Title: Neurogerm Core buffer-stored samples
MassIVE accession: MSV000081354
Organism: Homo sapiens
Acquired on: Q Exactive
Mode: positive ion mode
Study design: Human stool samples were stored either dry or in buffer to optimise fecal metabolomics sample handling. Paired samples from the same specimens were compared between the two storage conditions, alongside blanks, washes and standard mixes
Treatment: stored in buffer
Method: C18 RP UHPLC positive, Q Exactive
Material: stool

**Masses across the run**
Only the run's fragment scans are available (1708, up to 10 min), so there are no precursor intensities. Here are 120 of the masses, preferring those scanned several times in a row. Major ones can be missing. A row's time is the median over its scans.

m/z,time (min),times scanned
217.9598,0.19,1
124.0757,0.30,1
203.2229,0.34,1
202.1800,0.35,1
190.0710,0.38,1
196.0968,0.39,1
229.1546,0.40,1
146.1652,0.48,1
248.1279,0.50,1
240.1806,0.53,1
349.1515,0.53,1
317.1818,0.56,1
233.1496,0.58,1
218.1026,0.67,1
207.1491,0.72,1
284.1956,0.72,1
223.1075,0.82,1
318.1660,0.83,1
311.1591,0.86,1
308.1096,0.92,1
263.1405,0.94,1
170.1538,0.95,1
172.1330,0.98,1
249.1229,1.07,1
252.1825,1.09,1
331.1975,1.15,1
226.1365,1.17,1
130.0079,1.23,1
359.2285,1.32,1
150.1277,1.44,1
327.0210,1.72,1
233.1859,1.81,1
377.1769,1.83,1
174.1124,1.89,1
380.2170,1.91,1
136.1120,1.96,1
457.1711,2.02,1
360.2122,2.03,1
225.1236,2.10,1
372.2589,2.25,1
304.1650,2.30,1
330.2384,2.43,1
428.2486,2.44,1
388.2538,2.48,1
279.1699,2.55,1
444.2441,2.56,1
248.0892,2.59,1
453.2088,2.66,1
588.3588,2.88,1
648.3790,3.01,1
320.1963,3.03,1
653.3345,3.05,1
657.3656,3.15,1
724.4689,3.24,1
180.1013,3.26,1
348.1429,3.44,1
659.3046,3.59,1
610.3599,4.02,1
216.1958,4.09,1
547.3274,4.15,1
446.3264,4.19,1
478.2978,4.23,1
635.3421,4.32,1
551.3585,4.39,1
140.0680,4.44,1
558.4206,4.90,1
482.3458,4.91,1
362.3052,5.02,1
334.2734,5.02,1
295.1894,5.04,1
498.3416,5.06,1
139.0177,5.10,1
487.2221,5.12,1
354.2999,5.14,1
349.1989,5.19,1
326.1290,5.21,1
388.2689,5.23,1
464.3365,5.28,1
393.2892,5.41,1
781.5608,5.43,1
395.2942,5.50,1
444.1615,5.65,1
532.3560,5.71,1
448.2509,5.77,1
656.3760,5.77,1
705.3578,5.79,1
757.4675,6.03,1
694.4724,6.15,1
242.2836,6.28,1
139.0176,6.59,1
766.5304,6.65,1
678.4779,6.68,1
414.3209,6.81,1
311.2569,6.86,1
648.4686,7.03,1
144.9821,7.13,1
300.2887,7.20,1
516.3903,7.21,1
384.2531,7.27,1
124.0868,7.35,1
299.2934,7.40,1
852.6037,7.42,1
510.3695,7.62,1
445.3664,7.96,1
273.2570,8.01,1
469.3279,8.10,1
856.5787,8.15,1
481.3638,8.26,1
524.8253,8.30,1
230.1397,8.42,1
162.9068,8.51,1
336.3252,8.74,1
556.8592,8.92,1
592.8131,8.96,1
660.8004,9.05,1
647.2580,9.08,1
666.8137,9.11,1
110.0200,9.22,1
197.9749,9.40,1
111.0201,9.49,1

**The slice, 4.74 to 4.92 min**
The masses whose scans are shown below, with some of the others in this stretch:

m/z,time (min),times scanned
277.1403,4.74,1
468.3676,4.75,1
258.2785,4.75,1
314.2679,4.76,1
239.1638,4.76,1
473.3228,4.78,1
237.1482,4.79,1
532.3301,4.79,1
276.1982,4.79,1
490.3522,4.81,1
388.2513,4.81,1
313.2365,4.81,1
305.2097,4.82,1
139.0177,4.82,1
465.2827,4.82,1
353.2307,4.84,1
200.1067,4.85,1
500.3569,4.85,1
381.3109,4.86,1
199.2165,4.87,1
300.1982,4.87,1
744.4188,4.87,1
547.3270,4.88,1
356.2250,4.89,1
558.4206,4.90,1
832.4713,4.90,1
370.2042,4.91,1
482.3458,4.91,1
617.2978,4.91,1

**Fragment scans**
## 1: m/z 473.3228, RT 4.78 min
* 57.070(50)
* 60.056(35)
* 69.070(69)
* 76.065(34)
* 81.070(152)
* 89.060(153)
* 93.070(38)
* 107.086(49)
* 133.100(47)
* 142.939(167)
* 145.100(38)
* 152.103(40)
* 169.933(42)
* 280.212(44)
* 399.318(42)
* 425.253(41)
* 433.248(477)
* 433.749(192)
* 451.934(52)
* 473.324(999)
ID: Composition C27H46NaO5+; not identified further. Another ion of the same compound would help confirm this.

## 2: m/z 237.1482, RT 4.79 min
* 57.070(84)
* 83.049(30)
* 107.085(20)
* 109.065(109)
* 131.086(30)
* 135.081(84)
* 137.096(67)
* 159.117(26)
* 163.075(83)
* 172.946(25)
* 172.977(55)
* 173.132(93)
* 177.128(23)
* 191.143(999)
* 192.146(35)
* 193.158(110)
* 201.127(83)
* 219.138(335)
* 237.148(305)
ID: C14H21O3+; most likely C14H20O3 as [M+H]+. No structure assigned.
Fragment ions: 57.070 = C4H9+ (loss of C10H12O3); 109.065 = C7H9O+ (loss of C7H12O2); 135.081 = C9H11O+ (loss of C5H10O2); 137.096 = C9H13O+ (loss of C5H8O2); 163.075 = C10H11O2+ (loss of C4H10O); 173.132 = C13H17+ (loss of CH2O2 + H2O); 191.143 = C13H19O+ (loss of CH2O2); 201.127 = C14H17O+ (loss of 2 H2O); 219.138 = C14H19O2+ (loss of H2O); 237.148 = C14H21O3+ precursor

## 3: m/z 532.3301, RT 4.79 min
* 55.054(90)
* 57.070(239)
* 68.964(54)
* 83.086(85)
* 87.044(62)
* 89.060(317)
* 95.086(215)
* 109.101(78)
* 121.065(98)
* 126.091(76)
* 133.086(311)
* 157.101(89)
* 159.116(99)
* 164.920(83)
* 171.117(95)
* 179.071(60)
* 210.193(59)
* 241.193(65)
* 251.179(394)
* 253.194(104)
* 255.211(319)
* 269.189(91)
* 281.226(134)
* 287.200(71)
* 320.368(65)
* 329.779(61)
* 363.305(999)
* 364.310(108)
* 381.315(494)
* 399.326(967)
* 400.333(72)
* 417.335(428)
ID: Ion formula probably C27H50NO7S+. A better scan would help confirm this.

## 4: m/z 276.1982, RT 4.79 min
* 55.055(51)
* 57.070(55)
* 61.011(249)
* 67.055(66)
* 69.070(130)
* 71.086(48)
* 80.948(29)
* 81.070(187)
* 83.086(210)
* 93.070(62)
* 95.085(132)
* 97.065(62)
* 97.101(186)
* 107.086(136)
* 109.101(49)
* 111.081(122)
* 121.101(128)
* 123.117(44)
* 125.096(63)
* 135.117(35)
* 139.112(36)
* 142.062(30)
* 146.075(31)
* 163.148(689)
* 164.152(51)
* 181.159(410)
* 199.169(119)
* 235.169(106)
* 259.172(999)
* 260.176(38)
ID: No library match. Candidate ion formulas, none certain: C14H30NO2S+ 0.78. The first would be C14H29NO2S as [M+H]+. Assuming C14H30NO2S+: peaks explained: 259.172 C14H27O2S+, 199.169 C12H23O2+, 181.159 C12H21O+, 163.148 C12H19+, 125.096 C8H13O+, 123.117 C9H15+, 121.101 C9H13+, 111.081 C7H11O+, 109.101 C8H13+, 107.086 C8H11+, 97.101 C7H13+, 97.065 C6H9O+, 95.085 C7H11+, 93.070 C7H9+, 83.086 C6H11+, 81.070 C6H9+, 71.086 C5H11+, 69.070 C5H9+, 67.055 C5H7+, 61.011 C2H5S+, 57.070 C4H9+, 55.055 C4H7+. Precursor loses NH3 to 259.172.

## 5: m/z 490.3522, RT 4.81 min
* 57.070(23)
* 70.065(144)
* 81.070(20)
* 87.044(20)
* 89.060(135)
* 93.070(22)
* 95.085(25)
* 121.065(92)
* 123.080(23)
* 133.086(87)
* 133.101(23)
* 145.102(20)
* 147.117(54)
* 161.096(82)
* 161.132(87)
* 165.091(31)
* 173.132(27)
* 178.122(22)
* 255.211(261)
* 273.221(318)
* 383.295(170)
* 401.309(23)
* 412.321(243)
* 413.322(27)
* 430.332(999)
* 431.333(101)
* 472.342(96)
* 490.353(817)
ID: Composition C29H48NO5+; not identified further. Class: Steroids and steroid derivatives.
Fragment ions: 70.065 = C4H8N+; 121.065 = C8H9O+; 147.117 = C11H15+; 161.096 = C11H13O+; 161.132 = C12H17+; 255.211 = C19H27+; 273.221 = C19H29O+; 383.295 = C26H39O2+ (loss of C3H9NO3); 412.321 = C27H42NO2+ (loss of C2H6O3); 430.332 = C27H44NO3+ (loss of C2H4O2); 472.342 = C29H46NO4+ (loss of H2O); 490.353 = C29H48NO5+ precursor

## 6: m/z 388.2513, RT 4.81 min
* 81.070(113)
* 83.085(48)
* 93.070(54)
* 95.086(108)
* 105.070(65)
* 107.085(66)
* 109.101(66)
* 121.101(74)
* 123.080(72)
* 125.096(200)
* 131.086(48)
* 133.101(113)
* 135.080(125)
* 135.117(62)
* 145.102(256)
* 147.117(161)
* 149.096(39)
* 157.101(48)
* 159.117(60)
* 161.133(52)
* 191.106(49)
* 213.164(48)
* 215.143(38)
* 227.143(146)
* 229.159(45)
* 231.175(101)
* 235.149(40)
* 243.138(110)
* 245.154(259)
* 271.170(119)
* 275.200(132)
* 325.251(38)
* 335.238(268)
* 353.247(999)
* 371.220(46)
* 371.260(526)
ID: Ion formula probably C20H38NO4S+. A better scan would help confirm this. Much of the strong signal is not assigned to this ion.

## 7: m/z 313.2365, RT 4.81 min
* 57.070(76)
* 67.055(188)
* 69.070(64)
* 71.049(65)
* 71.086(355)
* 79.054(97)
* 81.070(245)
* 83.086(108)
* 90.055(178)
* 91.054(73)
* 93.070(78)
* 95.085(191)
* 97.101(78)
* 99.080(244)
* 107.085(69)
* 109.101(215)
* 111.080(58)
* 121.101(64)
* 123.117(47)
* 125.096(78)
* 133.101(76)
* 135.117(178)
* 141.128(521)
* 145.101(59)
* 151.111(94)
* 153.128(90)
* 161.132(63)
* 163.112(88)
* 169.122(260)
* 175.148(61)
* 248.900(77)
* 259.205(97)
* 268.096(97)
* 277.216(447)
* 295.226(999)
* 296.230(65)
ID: Composition C18H33O4+; not identified further.
Fragment ions: 57.070 = C4H9+; 67.055 = C5H7+; 69.070 = C5H9+; 71.049 = C4H7O+; 71.086 = C5H11+; 79.054 = C6H7+; 81.070 = C6H9+; 83.086 = C6H11+; 91.054 = C7H7+; 93.070 = C7H9+; 95.085 = C7H11+; 97.101 = C7H13+; 99.080 = C6H11O+; 107.085 = C8H11+; 109.101 = C8H13+; 111.080 = C7H11O+; 121.101 = C9H13+ (loss of C9H20O4); 123.117 = C9H15+ (loss of C9H18O4); 125.096 = C8H13O+ (loss of C10H20O3); 133.101 = C10H13+; 135.117 = C10H15+ (loss of C8H18O4); 141.128 = C9H17O+ (loss of C9H16O3); 145.101 = C11H13+; 151.111 = C10H15O+ (loss of C8H18O3); 153.128 = C10H17O+ (loss of C8H16O3); 161.132 = C12H17+; 163.112 = C11H15O+; 169.122 = C10H17O2+ (loss of C8H16O2); 259.205 = C18H27O+ (loss of 3 H2O); 277.216 = C18H29O2+ (loss of 2 H2O); 295.226 = C18H31O3+ (loss of H2O)

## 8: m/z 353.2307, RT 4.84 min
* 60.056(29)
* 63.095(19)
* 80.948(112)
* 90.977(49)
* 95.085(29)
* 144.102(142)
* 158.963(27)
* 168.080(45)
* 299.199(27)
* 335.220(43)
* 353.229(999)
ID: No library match. Formula: undetermined. Precursor loses H2O to 335.220, 3 H2O to 299.199. Low-mass fragments fit 144.102 C7H14NO2+, 95.085 C7H11+.

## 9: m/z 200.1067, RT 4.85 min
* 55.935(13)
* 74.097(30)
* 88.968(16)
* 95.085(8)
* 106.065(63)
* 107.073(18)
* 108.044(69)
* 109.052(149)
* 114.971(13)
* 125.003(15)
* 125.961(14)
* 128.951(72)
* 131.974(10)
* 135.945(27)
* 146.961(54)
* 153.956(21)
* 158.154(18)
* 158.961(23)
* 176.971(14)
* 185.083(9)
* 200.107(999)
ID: C13H14NO+; most likely C13H13NO as [M+H]+. No structure assigned. Class: Benzene and substituted derivatives.
Ranked candidates for C13H13NO [M+H]+: p-(p-Toluidino)phenol, Cc1ccc(Nc2ccc(O)cc2)cc1, p=16%; 4-(2-methylanilino)phenol, Cc1ccccc1Nc1ccc(O)cc1, p=3%; something else, p=81%
Fragment ions: 95.085 = C7H11+ (loss of C6H3NO); 106.065 = C7H8N+ (loss of C6H6O); 107.073 = C7H9N+•; 108.044 = C6H6NO+ (loss of C7H8); 109.052 = C6H7NO+•; 200.107 = C13H14NO+ precursor

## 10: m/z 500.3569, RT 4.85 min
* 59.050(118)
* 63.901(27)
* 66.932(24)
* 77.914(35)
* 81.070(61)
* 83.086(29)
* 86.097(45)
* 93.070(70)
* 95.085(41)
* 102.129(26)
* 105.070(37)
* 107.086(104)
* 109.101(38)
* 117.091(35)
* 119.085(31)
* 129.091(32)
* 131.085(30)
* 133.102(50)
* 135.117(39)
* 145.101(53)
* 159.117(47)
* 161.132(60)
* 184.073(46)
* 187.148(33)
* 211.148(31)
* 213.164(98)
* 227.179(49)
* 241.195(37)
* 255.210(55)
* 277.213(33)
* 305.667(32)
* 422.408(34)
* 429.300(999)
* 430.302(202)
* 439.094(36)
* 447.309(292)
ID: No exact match. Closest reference: trihydroxycholestanoic acid, CC(CCCC(C)C1CCC2C3C(O)CC4CC(O)CCC4(C)C3CC(O)C12C)C(=O)O ([M+NH4]+ 468.3684), shifted by +31.9898 (+O2). Ion C27H50NO7+, neutral C27H46O7. The link is tentative.
Fragment ions: 81.070 = C6H9+; 93.070 = C7H9+; 95.085 = C7H11+; 105.070 = C8H9+; 107.086 = C8H11+; 109.101 = C8H13+; 119.085 = C9H11+; 129.091 = C7H13O2+; 131.085 = C10H11+; 133.102 = C10H13+; 135.117 = C10H15+; 145.101 = C11H13+; 159.117 = C12H15+; 161.132 = C12H17+; 187.148 = C14H19+; 213.164 = C16H21+; 227.179 = C17H23+; 241.195 = C18H25+; 255.210 = C19H27+; 429.300 = C27H41O4+; 447.309 = C27H43O5+ (loss of 2 H2O + NH3)

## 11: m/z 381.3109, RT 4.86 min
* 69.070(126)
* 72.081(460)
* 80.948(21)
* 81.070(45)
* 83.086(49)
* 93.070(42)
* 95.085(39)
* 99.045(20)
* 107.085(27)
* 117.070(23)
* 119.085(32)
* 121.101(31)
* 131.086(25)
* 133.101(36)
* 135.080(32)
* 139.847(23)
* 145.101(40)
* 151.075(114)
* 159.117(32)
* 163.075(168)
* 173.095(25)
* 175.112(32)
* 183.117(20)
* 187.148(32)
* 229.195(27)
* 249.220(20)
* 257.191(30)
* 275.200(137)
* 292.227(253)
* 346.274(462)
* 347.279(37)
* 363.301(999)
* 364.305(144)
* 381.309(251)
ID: C22H41N2O3+; most likely C22H40N2O3 as [M+H]+. No structure assigned.
Fragment ions: 69.070 = C5H9+; 72.081 = C4H10N+; 81.070 = C6H9+; 83.086 = C6H11+; 93.070 = C7H9+; 151.075 = C9H11O2+; 163.075 = C10H11O2+; 292.227 = C18H30NO2+ (loss of C4H11NO); 346.274 = C22H36NO2+ (loss of H2O + NH3); 363.301 = C22H39N2O2+ (loss of H2O); 381.309 = C22H41N2O3+ precursor

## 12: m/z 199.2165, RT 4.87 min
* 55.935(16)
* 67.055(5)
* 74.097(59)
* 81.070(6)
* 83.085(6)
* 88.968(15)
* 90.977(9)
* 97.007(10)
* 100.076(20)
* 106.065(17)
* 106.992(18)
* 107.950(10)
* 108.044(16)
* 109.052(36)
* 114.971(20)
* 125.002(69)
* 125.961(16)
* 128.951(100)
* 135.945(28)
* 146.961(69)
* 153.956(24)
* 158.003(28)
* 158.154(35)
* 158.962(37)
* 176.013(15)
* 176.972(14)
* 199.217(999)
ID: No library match. Formula: undetermined. Low-mass fragments fit 83.085 C6H11+, 74.097 C4H12N+.

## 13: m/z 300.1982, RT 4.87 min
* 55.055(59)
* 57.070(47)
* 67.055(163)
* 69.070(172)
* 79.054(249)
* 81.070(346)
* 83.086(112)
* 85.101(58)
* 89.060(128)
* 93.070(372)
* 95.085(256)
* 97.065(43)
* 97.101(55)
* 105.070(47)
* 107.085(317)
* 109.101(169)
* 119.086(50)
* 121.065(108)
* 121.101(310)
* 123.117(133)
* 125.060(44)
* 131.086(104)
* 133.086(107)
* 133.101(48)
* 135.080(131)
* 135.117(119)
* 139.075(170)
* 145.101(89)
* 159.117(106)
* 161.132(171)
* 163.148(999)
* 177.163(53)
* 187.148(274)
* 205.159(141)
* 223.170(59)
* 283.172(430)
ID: Composition C16H30NO2S+; not identified further.
Fragment ions: 55.055 = C4H7+; 57.070 = C4H9+; 67.055 = C5H7+; 69.070 = C5H9+; 79.054 = C6H7+; 81.070 = C6H9+; 83.086 = C6H11+; 85.101 = C6H13+; 93.070 = C7H9+; 95.085 = C7H11+; 97.065 = C6H9O+; 97.101 = C7H13+; 105.070 = C8H9+; 107.085 = C8H11+ (loss of C8H19NO2S); 109.101 = C8H13+ (loss of C8H17NO2S); 119.086 = C9H11+; 121.065 = C8H9O+; 121.101 = C9H13+ (loss of C7H17NO2S); 123.117 = C9H15+ (loss of C7H15NO2S); 125.060 = C7H9O2+ (loss of C9H21NS); 131.086 = C10H11+; 133.101 = C10H13+; 135.080 = C9H11O+; 135.117 = C10H15+ (loss of C6H15NO2S); 139.075 = C8H11O2+ (loss of C8H19NS); 145.101 = C11H13+; 159.117 = C12H15+; 161.132 = C12H17+; 163.148 = C12H19+ (loss of C4H11NO2S); 177.163 = C13H21+ (loss of C3H9NO2S); 187.148 = C14H19+; 205.159 = C14H21O+; 223.170 = C14H23O2+ (loss of C2H7NS); 283.172 = C16H27O2S+ (loss of NH3)

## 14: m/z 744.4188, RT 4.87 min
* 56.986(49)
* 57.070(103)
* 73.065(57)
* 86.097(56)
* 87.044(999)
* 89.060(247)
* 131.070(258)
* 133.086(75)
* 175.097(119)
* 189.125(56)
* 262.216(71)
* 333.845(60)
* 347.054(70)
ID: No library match. Candidate ion formulas, none certain: C37H62NO14+ 0.12. Low-mass fragments fit 89.060 C4H9O2+, 87.044 C4H7O2+, 86.097 C5H12N+, 73.065 C4H9O+, 57.070 C4H9+.

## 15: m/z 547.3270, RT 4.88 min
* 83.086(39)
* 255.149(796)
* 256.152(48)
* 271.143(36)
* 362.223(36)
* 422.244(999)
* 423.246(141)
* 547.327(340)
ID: C32H43N4O4+; most likely C32H42N4O4 as [M+H]+. No structure assigned. Class: Tetrapyrroles and derivatives.
Fragment ions: 255.149 = C16H19N2O+; 422.244 = C25H32N3O3+ (loss of C7H11NO); 547.327 = C32H43N4O4+ precursor

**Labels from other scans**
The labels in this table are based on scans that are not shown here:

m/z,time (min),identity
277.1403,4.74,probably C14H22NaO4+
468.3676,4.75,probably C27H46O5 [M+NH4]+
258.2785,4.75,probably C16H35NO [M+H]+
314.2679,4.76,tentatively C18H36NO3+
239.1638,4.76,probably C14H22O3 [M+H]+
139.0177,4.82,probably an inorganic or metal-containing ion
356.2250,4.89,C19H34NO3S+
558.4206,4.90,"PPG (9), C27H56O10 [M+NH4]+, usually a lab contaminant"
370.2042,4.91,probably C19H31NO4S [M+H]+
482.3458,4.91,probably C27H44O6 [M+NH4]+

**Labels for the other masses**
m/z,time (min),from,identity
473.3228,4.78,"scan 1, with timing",probably [M+Na]+ of the molecule that gives 468.3676 (C27H46O5)
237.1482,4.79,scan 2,probably C14H20O3 [M+H]+
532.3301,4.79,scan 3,tentatively C27H50NO7S+
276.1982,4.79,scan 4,unknown
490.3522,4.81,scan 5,C29H48NO5+
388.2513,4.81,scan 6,tentatively C20H38NO4S+ (the spectrum may be mixed)
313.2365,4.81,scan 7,C18H33O4+
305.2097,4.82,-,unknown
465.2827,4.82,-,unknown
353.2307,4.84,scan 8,unknown
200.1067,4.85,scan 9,probably C13H13NO [M+H]+
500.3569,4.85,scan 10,probably C27H46O7 [M+NH4]+
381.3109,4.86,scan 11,probably C22H40N2O3 [M+H]+
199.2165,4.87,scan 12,unknown
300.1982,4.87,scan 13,C16H30NO2S+
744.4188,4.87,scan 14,unknown
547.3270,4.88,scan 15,probably C32H42N4O4 [M+H]+
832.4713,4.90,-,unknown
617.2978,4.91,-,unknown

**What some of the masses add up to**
- At 4.75 min, 2 masses probably come from one molecule, C27H46O5: 468.3676 [M+NH4]+ and 473.3228 [M+Na]+.